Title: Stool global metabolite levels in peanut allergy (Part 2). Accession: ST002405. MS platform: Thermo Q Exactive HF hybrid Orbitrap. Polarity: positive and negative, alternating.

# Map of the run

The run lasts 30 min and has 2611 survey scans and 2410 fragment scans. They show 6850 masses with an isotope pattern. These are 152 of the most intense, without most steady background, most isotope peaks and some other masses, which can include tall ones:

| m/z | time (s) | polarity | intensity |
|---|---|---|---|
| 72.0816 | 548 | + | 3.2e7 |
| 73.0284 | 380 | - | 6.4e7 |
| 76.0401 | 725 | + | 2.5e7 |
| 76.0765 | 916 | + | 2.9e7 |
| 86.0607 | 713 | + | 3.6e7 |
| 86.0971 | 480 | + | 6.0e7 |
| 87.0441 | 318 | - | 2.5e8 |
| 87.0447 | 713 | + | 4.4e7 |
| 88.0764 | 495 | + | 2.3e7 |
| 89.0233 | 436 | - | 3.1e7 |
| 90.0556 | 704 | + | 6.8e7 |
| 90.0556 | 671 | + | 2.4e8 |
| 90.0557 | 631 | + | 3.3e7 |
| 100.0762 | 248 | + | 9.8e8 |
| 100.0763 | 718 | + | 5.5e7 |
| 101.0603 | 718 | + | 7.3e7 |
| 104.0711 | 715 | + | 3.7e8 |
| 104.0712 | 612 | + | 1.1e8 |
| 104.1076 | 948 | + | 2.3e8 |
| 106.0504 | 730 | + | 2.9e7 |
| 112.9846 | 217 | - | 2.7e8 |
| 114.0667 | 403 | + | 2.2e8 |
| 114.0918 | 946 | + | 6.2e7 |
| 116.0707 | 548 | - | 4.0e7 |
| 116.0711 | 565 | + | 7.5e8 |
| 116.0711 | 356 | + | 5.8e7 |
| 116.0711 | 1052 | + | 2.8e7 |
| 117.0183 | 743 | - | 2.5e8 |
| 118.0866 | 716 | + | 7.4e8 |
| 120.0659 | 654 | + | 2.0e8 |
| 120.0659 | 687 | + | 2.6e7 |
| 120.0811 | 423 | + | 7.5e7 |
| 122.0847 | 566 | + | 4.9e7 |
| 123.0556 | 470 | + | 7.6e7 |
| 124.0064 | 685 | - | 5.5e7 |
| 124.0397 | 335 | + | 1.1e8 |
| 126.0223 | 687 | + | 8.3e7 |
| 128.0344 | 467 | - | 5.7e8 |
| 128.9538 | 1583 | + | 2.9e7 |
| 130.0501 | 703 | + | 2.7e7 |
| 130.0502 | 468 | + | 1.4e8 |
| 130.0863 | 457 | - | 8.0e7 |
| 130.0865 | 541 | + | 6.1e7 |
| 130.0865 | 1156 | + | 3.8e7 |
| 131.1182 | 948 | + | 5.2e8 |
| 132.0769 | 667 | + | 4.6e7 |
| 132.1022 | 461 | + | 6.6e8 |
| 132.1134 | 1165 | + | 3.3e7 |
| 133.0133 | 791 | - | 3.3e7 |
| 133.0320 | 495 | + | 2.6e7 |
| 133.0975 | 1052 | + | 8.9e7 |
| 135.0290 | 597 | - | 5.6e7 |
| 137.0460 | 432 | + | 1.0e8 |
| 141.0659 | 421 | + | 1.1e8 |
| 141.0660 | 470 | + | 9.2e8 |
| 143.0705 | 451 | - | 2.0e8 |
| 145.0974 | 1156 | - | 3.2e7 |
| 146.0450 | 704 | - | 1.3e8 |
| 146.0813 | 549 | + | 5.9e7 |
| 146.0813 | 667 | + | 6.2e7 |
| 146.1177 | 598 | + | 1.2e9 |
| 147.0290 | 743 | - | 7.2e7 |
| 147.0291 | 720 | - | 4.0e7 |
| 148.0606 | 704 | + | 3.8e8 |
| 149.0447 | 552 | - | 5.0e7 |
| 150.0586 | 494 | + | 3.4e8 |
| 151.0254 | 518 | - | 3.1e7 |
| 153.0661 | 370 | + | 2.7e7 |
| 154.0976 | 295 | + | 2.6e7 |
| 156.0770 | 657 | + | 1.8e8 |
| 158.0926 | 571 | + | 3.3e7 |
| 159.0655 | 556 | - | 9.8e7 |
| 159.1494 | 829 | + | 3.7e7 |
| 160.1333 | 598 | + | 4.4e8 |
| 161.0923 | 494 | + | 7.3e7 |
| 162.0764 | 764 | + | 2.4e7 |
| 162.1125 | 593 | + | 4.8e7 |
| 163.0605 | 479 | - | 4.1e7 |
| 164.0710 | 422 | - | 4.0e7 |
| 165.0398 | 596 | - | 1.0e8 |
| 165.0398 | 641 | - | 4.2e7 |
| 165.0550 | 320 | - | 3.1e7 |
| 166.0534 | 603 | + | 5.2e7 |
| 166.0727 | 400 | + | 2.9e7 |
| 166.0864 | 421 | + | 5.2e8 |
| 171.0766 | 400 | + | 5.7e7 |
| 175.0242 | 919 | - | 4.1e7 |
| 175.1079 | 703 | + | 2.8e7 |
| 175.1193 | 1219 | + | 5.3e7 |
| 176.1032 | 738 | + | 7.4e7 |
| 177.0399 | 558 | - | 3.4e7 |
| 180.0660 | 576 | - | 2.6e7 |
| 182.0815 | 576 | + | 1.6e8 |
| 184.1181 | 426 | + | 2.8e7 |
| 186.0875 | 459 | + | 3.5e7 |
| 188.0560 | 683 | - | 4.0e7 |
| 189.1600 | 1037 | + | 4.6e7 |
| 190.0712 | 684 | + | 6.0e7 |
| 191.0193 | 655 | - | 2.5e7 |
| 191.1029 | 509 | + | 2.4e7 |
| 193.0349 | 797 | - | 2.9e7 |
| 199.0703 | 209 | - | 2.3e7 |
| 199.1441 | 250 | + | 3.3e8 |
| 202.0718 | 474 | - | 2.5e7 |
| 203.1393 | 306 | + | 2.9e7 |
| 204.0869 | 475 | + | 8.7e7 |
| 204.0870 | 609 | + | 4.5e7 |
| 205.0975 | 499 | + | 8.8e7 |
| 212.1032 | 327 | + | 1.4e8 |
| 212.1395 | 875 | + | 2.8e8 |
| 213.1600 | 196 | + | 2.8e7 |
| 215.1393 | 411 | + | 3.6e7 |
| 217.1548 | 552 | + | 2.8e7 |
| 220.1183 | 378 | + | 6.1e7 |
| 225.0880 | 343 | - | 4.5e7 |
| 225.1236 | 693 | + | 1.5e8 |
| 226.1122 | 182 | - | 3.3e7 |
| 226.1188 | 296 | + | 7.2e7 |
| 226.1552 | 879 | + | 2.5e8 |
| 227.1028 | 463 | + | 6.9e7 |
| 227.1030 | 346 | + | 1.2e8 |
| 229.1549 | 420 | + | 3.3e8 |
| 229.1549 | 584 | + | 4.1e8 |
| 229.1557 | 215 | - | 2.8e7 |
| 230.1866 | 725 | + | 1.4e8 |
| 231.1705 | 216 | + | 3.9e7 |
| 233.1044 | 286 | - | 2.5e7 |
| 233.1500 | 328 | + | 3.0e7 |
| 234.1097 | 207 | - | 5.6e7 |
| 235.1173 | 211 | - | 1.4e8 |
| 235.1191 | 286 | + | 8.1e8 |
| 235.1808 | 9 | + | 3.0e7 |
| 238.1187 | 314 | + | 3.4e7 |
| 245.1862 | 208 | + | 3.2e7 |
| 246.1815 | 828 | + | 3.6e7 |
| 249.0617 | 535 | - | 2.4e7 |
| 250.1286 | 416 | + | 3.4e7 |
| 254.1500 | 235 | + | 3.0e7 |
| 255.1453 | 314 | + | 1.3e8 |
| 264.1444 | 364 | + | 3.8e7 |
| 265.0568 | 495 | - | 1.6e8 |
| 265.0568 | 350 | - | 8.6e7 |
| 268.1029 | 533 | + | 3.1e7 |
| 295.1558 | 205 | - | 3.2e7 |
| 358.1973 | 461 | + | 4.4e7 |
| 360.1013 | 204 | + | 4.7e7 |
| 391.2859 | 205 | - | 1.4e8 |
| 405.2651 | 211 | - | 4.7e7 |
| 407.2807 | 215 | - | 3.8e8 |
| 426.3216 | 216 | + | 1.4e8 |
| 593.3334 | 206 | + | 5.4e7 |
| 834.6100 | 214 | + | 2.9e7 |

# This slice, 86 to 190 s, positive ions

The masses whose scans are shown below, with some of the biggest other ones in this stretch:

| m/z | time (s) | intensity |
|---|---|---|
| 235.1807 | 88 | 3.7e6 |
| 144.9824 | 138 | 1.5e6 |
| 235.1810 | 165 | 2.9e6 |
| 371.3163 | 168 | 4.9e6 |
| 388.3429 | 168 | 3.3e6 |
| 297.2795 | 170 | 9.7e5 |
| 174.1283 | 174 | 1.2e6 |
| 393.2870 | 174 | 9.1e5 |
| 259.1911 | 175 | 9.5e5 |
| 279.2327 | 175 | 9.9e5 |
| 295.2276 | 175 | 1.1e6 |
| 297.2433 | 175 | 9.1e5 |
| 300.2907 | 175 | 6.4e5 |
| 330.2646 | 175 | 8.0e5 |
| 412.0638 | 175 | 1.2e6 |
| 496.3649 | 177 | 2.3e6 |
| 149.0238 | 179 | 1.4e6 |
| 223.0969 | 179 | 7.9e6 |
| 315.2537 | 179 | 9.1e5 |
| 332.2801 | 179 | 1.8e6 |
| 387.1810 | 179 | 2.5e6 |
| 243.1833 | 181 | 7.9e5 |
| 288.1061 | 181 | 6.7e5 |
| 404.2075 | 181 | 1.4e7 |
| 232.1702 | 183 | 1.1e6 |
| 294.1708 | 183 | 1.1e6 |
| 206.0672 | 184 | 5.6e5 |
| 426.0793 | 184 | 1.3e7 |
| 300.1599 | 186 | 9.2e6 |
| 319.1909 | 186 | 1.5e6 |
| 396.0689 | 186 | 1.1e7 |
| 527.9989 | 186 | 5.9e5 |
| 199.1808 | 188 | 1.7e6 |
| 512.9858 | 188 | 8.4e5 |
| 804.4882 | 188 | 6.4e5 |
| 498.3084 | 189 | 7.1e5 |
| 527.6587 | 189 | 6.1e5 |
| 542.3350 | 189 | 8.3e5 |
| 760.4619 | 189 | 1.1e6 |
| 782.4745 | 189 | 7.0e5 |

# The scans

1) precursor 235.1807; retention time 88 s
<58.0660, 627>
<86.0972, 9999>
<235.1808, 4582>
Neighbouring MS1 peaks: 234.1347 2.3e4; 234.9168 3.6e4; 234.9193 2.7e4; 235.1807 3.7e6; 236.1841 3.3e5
Likely formula C14H22N2O ([M+H]+, ion C14H23N2O+). (p = 0.99).
Annotated peaks: 235.1808 C14H23N2O+ precursor; 86.0972 C5H12N+; 58.0660 C3H8N+

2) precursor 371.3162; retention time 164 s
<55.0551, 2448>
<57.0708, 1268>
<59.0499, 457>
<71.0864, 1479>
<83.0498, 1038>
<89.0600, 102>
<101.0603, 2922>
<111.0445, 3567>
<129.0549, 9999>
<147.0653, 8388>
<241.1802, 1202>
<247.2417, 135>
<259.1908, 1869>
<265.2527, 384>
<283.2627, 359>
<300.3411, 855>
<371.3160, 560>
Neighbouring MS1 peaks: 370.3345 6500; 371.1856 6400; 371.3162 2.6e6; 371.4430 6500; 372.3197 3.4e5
Di(2-ethylhexyl) adipate, C22H42O4, [M+H]+, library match (level 2). SMILES C(CC)(CCCC)COC(=O)CCCCC(=O)OCC(CC)CCCC. Compound class: Lipids and lipid-like molecules > Fatty Acyls.
Annotated peaks: 371.3160 C22H43O4+ precursor; 259.1908 C14H27O4+ from *OC(=O)CCCCC(=O)OCC(CC)CCCC; 241.1802 C14H25O3+ from *C(=O)CCCCC(=O)OCC(CC)CCCC; 147.0653 C6H11O4+; 129.0549 C6H9O3+; 111.0445 C6H7O2+; 101.0603 C5H9O2+; 83.0498 C5H7O+; 71.0864 C5H11+; 59.0499 C3H7O+; 57.0708 C4H9+ from *CCCC; 55.0551 C4H7+

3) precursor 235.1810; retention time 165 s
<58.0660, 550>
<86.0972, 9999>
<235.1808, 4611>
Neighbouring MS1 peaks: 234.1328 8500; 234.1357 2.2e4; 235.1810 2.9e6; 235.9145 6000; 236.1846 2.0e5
Likely formula C14H22N2O ([M+H]+, ion C14H23N2O+). (p = 0.99).
Annotated peaks: 235.1808 C14H23N2O+ precursor; 86.0972 C5H12N+; 58.0660 C3H8N+

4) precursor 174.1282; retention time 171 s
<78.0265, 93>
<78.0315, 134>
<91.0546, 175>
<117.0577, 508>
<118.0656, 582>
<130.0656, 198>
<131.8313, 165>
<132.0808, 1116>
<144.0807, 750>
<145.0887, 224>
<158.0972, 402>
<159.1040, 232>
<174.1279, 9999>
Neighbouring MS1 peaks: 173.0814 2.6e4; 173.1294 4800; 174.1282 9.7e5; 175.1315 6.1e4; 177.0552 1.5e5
Neutral formula C12H15N ([M+H]+); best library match 2,2,4-Trimethyl-1,2-dihydroquinoline, SMILES CC1=CC(C)(C)Nc2ccccc21. Class: Organoheterocyclic compounds / Quinolines and derivatives.
Annotated peaks: 174.1279 C12H16N+ precursor; 159.1040 C11H13N+•; 158.0972 C11H12N+ (CH4 lost); 145.0887 C10H11N+•; 144.0807 C10H10N+ (C2H6 lost); 132.0808 C9H10N+ (C3H6 lost); 130.0656 C9H8N+ (C3H8 lost); 118.0656 C8H8N+ (C4H8 lost); 117.0577 C8H7N+•; 91.0546 C7H7+ (C5H9N lost)

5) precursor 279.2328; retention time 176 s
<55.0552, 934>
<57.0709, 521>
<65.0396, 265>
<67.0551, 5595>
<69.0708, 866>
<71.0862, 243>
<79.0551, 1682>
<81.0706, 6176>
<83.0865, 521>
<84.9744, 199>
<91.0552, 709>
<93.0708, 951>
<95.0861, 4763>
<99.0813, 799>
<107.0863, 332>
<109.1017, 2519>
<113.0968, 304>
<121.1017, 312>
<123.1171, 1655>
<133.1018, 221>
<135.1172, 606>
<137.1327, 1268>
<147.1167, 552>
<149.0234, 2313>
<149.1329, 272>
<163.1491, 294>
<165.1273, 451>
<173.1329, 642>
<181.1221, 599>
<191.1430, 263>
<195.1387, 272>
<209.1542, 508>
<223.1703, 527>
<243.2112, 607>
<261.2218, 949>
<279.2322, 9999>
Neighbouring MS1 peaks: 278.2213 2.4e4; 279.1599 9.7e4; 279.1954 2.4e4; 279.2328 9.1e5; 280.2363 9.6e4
The ion is C18H31O2+. (p = 1.00). Class: Fatty Acyls.
Annotated peaks: 279.2322 C18H31O2+ precursor; 261.2218 C18H29O+ (H2O lost); 243.2112 C18H27+ (2 H2O lost); 223.1703 C14H23O2+ (C4H8 lost); 209.1542 C13H21O2+ (C5H10 lost); 195.1387 C12H19O2+ (C6H12 lost); 191.1430 C13H19O+ (C5H12O lost); 181.1221 C11H17O2+ (C7H14 lost); 165.1273 C11H17O+; 163.1491 C12H19+; 149.1329 C11H17+; 147.1167 C11H15+; 137.1327 C10H17+; 135.1172 C10H15+; 123.1171 C9H15+; 121.1017 C9H13+; 113.0968 C7H13O+; 109.1017 C8H13+; 107.0863 C8H11+; 99.0813 C6H11O+; 95.0861 C7H11+; 93.0708 C7H9+; 91.0552 C7H7+; 83.0865 C6H11+; 81.0706 C6H9+; 79.0551 C6H7+; 69.0708 C5H9+; 67.0551 C5H7+; 65.0396 C5H5+; 57.0709 C4H9+; 55.0552 C4H7+

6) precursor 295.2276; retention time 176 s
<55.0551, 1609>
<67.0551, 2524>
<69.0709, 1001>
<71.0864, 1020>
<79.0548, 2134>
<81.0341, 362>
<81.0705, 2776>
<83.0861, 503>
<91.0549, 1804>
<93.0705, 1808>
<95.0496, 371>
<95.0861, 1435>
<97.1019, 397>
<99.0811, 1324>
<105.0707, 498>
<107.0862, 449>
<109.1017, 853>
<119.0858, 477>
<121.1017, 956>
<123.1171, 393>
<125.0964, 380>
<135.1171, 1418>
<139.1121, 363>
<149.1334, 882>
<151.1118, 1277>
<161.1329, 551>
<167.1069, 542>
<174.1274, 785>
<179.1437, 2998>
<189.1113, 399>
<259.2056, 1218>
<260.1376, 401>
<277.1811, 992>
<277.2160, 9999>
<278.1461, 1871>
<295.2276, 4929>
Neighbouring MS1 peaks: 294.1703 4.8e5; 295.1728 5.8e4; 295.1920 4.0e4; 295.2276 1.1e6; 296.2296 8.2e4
Likely formula C18H30O3 ([M+H]+, ion C18H31O3+). (p = 0.90).
Annotated peaks: 295.2276 C18H31O3+ precursor; 277.2160 C18H29O2+ (H2O lost); 259.2056 C18H27O+ (2 H2O lost); 179.1437 C12H19O+; 167.1069 C10H15O2+; 161.1329 C12H17+; 151.1118 C10H15O+; 149.1334 C11H17+; 135.1171 C10H15+; 121.1017 C9H13+; 119.0858 C9H11+; 109.1017 C8H13+; 107.0862 C8H11+; 105.0707 C8H9+; 99.0811 C6H11O+; 95.0861 C7H11+; 93.0705 C7H9+; 91.0549 C7H7+; 83.0861 C6H11+; 81.0705 C6H9+; 79.0548 C6H7+; 71.0864 C5H11+; 69.0709 C5H9+; 67.0551 C5H7+; 55.0551 C4H7+

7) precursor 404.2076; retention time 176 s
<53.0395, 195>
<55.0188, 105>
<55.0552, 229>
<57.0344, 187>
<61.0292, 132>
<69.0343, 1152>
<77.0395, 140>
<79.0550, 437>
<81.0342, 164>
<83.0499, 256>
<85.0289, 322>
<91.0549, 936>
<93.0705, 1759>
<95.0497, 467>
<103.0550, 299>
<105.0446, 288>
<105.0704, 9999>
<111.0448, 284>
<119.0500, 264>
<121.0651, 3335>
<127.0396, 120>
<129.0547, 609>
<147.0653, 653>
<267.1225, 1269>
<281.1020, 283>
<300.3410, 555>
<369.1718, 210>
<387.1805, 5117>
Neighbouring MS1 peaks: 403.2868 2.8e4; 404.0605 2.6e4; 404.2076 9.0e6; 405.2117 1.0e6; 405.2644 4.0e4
Likely formula C22H26O6 ([M+NH4]+, ion C22H30NO6+). (p = 0.98).
Candidates for C22H26O6 [M+NH4]+, with the chance of each: 47% Cc1ccc(C2OC3COC(c4ccc(C)cc4)OC3C(C(O)CO)O2)cc1; 6% Cc1cccc(C2OC3COC(c4cccc(C)c4)OC3C(C(O)CO)O2)c1; 5% Cc1ccccc1C1OC2COC(c3ccccc3C)OC2C(C(O)CO)O1; 4% Cc1ccc(C2OCC(C3OC(c4ccc(C)cc4)OC3C(O)CO)O2)cc1; 38% none of these
Annotated peaks: 387.1805 C22H27O6+ (NH3 lost); 267.1225 C14H19O5+; 147.0653 C6H11O4+; 129.0547 C6H9O3+; 121.0651 C8H9O+; 105.0704 C8H9+; 95.0497 C6H7O+; 93.0705 C7H9+; 91.0549 C7H7+; 79.0550 C6H7+; 69.0343 C4H5O+

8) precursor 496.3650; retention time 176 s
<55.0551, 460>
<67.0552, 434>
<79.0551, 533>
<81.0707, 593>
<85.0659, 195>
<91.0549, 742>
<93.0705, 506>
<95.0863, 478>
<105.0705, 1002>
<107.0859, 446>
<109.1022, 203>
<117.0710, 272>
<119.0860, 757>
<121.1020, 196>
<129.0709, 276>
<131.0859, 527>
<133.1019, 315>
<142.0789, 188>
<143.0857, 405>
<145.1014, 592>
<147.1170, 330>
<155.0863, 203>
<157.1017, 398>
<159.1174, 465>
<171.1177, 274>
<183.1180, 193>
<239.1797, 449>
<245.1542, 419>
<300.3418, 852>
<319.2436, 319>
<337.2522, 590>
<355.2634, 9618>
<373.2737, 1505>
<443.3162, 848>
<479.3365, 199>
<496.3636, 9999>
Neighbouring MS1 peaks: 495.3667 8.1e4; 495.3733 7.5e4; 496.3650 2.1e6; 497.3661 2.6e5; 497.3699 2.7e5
The ion is C28H50NO6+. Much of the strong signal is not assigned to this ion.

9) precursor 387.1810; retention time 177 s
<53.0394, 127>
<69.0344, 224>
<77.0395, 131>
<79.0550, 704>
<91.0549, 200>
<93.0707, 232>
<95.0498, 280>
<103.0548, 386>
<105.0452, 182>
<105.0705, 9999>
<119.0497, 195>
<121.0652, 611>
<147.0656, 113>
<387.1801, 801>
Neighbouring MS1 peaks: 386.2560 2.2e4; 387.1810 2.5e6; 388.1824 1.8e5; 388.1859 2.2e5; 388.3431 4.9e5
Comes out with scan 7, and the two masses fit one molecule, C22H26O6, as [M+NH4]+ there and [M+H]+ here. The ion is then C22H27O6+.
Annotated peaks: 387.1801 C22H27O6+ precursor; 121.0652 C8H9O+; 105.0705 C8H9+; 79.0550 C6H7+

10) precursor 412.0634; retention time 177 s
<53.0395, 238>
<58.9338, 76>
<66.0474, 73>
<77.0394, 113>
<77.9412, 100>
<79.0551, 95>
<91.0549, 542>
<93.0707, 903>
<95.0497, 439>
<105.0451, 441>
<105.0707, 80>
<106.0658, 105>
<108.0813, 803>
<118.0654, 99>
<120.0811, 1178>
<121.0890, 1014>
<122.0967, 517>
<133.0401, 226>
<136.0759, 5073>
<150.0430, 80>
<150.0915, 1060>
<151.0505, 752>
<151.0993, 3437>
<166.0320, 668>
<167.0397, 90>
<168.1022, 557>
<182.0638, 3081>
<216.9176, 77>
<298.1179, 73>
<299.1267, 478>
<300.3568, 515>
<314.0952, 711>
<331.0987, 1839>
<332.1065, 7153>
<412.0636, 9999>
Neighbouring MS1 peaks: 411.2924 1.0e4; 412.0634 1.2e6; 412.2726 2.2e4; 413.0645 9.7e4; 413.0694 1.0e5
Likely formula C16H17N3O6S2 ([M+H]+, ion C16H18N3O6S2+). (p = 0.74).
Annotated peaks: 412.0636 C16H18N3O6S2+ precursor; 332.1065 C16H18N3O3S+ (SO3 lost); 331.0987 C16H17N3O3S+•; 314.0952 C16H16N3O2S+ (H2O4S lost); 182.0638 C9H12NOS+; 168.1022 C9H14NO2+; 166.0320 C8H8NOS+; 151.0993 C9H13NO+•; 151.0505 C7H7N2O2+; 150.0915 C9H12NO+; 136.0759 C8H10NO+; 122.0967 C8H12N+; 121.0890 C8H11N+•; 120.0811 C8H10N+; 108.0813 C7H10N+; 105.0451 C6H5N2+; 95.0497 C6H7O+; 93.0707 C7H9+; 91.0549 C7H7+

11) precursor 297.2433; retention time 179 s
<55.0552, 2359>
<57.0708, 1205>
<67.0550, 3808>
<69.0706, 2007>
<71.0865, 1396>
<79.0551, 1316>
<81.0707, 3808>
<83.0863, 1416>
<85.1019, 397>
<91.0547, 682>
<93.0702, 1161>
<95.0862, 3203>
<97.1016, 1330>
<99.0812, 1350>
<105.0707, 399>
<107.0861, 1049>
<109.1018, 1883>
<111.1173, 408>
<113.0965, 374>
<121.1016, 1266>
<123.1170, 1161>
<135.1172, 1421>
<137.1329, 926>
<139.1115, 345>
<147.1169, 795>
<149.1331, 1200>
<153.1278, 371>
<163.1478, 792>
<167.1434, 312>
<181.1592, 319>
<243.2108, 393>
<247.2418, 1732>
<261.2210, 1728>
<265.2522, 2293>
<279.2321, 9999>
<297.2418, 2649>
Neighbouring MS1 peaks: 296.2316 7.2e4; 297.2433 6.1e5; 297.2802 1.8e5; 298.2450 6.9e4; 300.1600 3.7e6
The ion is C18H33O3+. (p = 1.00).
Annotated peaks: 297.2418 C18H33O3+ precursor; 279.2321 C18H31O2+ (H2O lost); 261.2210 C18H29O+ (2 H2O lost); 163.1478 C12H19+; 149.1331 C11H17+; 147.1169 C11H15+; 137.1329 C10H17+; 135.1172 C10H15+; 123.1170 C9H15+; 121.1016 C9H13+; 111.1173 C8H15+; 109.1018 C8H13+; 107.0861 C8H11+; 99.0812 C6H11O+; 97.1016 C7H13+; 95.0862 C7H11+; 93.0702 C7H9+; 91.0547 C7H7+; 83.0863 C6H11+; 81.0707 C6H9+; 79.0551 C6H7+; 71.0865 C5H11+; 69.0706 C5H9+; 67.0550 C5H7+; 57.0708 C4H9+; 55.0552 C4H7+

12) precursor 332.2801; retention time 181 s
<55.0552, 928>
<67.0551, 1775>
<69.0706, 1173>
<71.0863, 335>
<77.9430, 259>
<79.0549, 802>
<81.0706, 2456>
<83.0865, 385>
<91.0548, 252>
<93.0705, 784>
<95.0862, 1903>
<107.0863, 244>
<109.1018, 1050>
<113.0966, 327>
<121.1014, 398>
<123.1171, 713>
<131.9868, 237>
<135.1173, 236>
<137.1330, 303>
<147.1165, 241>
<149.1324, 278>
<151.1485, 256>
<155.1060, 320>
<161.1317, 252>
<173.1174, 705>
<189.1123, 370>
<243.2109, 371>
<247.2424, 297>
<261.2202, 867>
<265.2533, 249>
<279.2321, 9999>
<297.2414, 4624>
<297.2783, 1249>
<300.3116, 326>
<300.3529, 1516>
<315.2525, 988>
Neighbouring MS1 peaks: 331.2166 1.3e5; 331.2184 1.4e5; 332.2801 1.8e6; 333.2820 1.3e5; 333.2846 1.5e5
Likely formula C18H34O4 ([M+NH4]+, ion C18H38NO4+). (p = 0.94). Class: Fatty Acyls.
Annotated peaks: 315.2525 C18H35O4+ (NH3 lost); 297.2414 C18H33O3+ (H2O + NH3 lost); 279.2321 C18H31O2+ (2 H2O + NH3 lost); 173.1174 C9H17O3+; 123.1171 C9H15+; 109.1018 C8H13+; 95.0862 C7H11+; 93.0705 C7H9+; 81.0706 C6H9+; 79.0549 C6H7+; 69.0706 C5H9+; 67.0551 C5H7+; 55.0552 C4H7+

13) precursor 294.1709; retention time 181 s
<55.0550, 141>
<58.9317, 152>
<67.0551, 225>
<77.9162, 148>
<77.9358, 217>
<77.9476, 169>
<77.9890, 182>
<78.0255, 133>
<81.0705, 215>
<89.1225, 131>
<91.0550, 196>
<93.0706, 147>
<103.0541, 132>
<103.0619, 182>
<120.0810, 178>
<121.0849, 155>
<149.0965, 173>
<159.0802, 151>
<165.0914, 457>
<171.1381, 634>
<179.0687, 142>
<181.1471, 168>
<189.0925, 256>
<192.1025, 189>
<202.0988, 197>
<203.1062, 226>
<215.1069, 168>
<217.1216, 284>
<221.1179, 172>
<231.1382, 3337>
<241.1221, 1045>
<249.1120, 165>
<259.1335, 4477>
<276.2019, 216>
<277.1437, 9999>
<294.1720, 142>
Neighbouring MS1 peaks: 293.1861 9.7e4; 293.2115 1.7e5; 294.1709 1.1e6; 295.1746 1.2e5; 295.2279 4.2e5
Likely formula C16H20O4 ([M+NH4]+, ion C16H24NO4+). (p = 0.91).
Candidates for C16H20O4 [M+NH4]+, with the chance of each: 10% CC1=C(C)C(=O)C(CCC2(C)CCC(=O)O2)=C(C)C1=O; 90% none of these
Annotated peaks: 294.1720 C16H24NO4+ precursor; 277.1437 C16H21O4+ (NH3 lost); 259.1335 C16H19O3+ (H2O + NH3 lost); 241.1221 C16H17O2+ (2 H2O + NH3 lost); 231.1382 C15H19O2+ (CH5NO2 lost); 171.1381 C10H19O2+; 165.0914 C10H13O2+

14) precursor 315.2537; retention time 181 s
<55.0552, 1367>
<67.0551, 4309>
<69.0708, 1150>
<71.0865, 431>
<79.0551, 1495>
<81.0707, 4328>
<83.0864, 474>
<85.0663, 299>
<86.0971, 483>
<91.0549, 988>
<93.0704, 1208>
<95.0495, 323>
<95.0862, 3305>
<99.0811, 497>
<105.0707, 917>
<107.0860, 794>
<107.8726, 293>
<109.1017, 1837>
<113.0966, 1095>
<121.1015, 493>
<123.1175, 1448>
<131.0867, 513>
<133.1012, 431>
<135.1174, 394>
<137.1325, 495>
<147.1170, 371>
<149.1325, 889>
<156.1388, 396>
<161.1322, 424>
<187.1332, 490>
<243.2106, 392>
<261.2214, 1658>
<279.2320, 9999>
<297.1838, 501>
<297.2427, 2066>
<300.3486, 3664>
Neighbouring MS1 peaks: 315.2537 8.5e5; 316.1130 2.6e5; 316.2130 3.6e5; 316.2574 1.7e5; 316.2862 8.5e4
Comes out with scan 12, and together they fit one molecule, C18H34O4, as [M+NH4]+ there and [M+H]+ here. The ion is then C18H35O4+.
Annotated peaks: 297.2427 C18H33O3+ (H2O lost); 279.2320 C18H31O2+ (2 H2O lost); 261.2214 C18H29O+ (3 H2O lost); 187.1332 C10H19O3+; 161.1322 C12H17+; 149.1325 C11H17+; 137.1325 C10H17+; 133.1012 C10H13+; 131.0867 C10H11+; 123.1175 C9H15+; 121.1015 C9H13+; 113.0966 C7H13O+; 109.1017 C8H13+; 107.0860 C8H11+; 105.0707 C8H9+; 99.0811 C6H11O+; 95.0862 C7H11+; 93.0704 C7H9+; 91.0549 C7H7+; 83.0864 C6H11+; 81.0707 C6H9+; 79.0551 C6H7+; 71.0865 C5H11+; 69.0708 C5H9+; 67.0551 C5H7+; 55.0552 C4H7+

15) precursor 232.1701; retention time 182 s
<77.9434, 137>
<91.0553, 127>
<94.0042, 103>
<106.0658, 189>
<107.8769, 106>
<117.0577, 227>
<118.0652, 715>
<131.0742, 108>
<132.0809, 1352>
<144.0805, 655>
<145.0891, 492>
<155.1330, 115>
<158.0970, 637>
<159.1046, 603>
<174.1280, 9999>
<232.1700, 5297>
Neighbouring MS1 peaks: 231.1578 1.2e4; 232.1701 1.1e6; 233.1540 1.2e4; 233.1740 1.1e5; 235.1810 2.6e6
Likely formula C15H21NO ([M+H]+, ion C15H22NO+). (p = 0.89).
Annotated peaks: 232.1700 C15H22NO+ precursor; 174.1280 C12H16N+ (C3H6O lost); 158.0970 C11H12N+ (C4H10O lost); 144.0805 C10H10N+ (C5H12O lost); 132.0809 C9H10N+; 118.0652 C8H8N+

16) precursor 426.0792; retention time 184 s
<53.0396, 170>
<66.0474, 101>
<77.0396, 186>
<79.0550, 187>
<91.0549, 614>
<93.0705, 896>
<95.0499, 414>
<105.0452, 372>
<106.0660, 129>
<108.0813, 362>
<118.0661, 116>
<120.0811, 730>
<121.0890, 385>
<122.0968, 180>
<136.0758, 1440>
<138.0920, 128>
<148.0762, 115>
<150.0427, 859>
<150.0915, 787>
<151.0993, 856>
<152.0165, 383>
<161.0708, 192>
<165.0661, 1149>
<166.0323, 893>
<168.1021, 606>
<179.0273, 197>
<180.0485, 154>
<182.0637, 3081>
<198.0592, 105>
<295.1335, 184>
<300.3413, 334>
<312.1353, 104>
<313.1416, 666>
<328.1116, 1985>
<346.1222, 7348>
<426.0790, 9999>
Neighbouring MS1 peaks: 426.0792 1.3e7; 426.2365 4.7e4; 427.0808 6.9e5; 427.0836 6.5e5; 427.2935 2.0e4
Tentative composition C17H20N3O6S2+. (p = 0.75).
Annotated peaks: 426.0790 C17H20N3O6S2+ precursor; 346.1222 C17H20N3O3S+ (SO3 lost); 328.1116 C17H18N3O2S+ (H2O4S lost); 182.0637 C9H12NOS+; 168.1021 C9H14NO2+; 166.0323 C8H8NOS+; 165.0661 C8H9N2O2+; 152.0165 C7H6NOS+; 151.0993 C9H13NO+•; 150.0915 C9H12NO+; 150.0427 C7H6N2O2+•; 136.0758 C8H10NO+; 120.0811 C8H10N+; 108.0813 C7H10N+; 105.0452 C6H5N2+; 95.0499 C6H7O+; 93.0705 C7H9+; 91.0549 C7H7+

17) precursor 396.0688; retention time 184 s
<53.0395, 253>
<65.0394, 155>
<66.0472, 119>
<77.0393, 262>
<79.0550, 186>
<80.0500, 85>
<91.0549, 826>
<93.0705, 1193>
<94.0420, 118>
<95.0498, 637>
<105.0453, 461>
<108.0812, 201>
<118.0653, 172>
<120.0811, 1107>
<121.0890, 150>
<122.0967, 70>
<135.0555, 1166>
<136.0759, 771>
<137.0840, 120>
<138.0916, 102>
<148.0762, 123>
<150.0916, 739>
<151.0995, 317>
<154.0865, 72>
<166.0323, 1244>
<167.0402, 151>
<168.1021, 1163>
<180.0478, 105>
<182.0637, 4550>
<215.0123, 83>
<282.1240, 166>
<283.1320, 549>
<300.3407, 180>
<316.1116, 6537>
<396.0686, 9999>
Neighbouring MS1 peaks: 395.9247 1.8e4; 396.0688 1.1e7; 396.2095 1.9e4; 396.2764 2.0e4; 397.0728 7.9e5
Precursor loses SO3 to 316.1116. Small ions: 120.0811 C8H10N+, 105.0453 C6H5N2+, 95.0498 C6H7O+, 93.0705 C7H9+, 91.0549 C7H7+. Formula candidates: C16H18N3O5S2+ 0.44.

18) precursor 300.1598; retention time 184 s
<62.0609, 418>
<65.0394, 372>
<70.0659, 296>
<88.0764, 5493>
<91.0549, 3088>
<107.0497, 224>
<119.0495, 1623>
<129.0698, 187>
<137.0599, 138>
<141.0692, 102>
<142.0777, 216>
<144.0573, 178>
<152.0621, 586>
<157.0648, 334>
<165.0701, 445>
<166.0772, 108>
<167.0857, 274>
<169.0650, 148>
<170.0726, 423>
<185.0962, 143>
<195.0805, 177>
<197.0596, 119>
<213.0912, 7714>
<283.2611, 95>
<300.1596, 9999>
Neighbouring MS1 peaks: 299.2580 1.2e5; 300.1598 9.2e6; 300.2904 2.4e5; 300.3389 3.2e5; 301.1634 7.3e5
Likely formula C18H21NO3 ([M+H]+, ion C18H22NO3+). (p = 0.96). Class: Benzene and substituted derivatives.
Annotated peaks: 300.1596 C18H22NO3+ precursor; 213.0912 C14H13O2+ (C4H9NO lost); 165.0701 C13H9+; 157.0648 C11H9O+; 119.0495 C8H7O+; 91.0549 C7H7+; 88.0764 C4H10NO+; 65.0394 C5H5+; 62.0609 C2H8NO+

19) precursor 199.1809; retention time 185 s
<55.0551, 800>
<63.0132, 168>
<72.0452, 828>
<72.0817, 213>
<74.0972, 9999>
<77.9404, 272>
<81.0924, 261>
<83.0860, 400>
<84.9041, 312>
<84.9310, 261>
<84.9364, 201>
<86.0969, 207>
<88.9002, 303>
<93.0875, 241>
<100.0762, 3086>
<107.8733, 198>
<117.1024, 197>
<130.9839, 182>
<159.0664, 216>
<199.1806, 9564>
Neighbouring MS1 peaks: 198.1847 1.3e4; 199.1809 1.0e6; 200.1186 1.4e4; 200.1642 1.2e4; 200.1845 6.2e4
Likely formula C11H22N2O ([M+H]+, ion C11H23N2O+). (p = 0.94). Class: Organic carbonic acids and derivatives.
Candidates for C11H22N2O [M+H]+, with the chance of each: 20% 3-cyclohexyl-1,1-diethylurea, CCN(CC)C(=O)NC1CCCCC1; 80% none of these
Annotated peaks: 199.1806 C11H23N2O+ precursor; 100.0762 C5H10NO+ (C6H13N lost); 83.0860 C6H11+; 74.0972 C4H12N+; 72.0452 C3H6NO+; 55.0551 C4H7+

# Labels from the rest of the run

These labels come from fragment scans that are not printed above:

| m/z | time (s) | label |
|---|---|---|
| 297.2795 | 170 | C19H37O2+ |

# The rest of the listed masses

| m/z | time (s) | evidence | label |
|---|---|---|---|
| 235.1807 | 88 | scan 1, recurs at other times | probably C14H22N2O [M+H]+ (perhaps background, or a peak's tail) |
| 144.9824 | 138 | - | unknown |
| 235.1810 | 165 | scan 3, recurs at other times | probably C14H22N2O [M+H]+ (perhaps background, or a peak's tail) |
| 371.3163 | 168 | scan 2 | putatively Di(2-ethylhexyl) adipate, C22H42O4 [M+H]+, usually a lab contaminant |
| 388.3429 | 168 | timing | probably [M+NH4]+ of the molecule that gives 371.3163 (putatively Di(2-ethylhexyl) adipate), usually a lab contaminant |
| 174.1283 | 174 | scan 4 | putatively 2,2,4-Trimethyl-1,2-dihydroquinoline, C12H15N [M+H]+, usually a lab contaminant |
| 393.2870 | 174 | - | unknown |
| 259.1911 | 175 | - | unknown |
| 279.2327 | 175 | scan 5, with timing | probably [M+H-2H2O]+ of the molecule that gives 332.2801 (C18H34O4) |
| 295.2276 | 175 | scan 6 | probably C18H30O3 [M+H]+ |
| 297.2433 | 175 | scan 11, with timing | probably [M+H-H2O]+ of the molecule that gives 332.2801 (C18H34O4) |
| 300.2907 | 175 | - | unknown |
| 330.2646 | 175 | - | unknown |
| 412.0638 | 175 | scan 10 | probably C16H17N3O6S2 [M+H]+ |
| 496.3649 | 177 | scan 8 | probably C28H50NO6+ (the spectrum may be mixed) |
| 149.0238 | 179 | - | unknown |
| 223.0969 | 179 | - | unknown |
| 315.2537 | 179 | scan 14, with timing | probably [M+H]+ of the molecule that gives 332.2801 (C18H34O4) |
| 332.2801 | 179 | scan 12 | probably C18H34O4 [M+NH4]+ |
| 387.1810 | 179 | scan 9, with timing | probably [M+H]+ of the molecule that gives 404.2075 (C22H26O6) |
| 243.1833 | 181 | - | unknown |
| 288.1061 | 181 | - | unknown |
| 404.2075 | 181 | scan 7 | probably C22H26O6 [M+NH4]+ |
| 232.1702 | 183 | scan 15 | probably C15H21NO [M+H]+ |
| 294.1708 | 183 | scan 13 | probably C16H20O4 [M+NH4]+ |
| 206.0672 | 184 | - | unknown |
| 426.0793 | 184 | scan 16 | tentatively C17H20N3O6S2+ |
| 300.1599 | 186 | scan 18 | probably C18H21NO3 [M+H]+ |
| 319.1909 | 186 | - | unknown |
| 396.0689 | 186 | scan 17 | unknown |
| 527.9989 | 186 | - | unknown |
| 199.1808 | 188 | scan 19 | probably C11H22N2O [M+H]+ |
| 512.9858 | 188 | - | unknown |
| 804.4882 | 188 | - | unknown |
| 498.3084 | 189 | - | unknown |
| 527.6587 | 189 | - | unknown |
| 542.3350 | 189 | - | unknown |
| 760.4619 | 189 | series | likely a PEG-type polymer or detergent, in a series 44.026 Da apart in neutral mass |
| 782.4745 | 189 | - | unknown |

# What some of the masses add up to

- At 168 s, 2 masses probably come from one molecule, putatively Di(2-ethylhexyl) adipate (C22H42O4), usually a lab contaminant: 371.3163 [M+H]+ and 388.3429 [M+NH4]+.
- At 179 s, 4 masses probably come from one molecule, C18H34O4: 332.2801 [M+NH4]+, 315.2537 [M+H]+, 297.2433 [M+H-H2O]+ and 279.2327 [M+H-2H2O]+.
- At 181 s, 2 masses probably come from one molecule, C22H26O6: 404.2075 [M+NH4]+ and 387.1810 [M+H]+.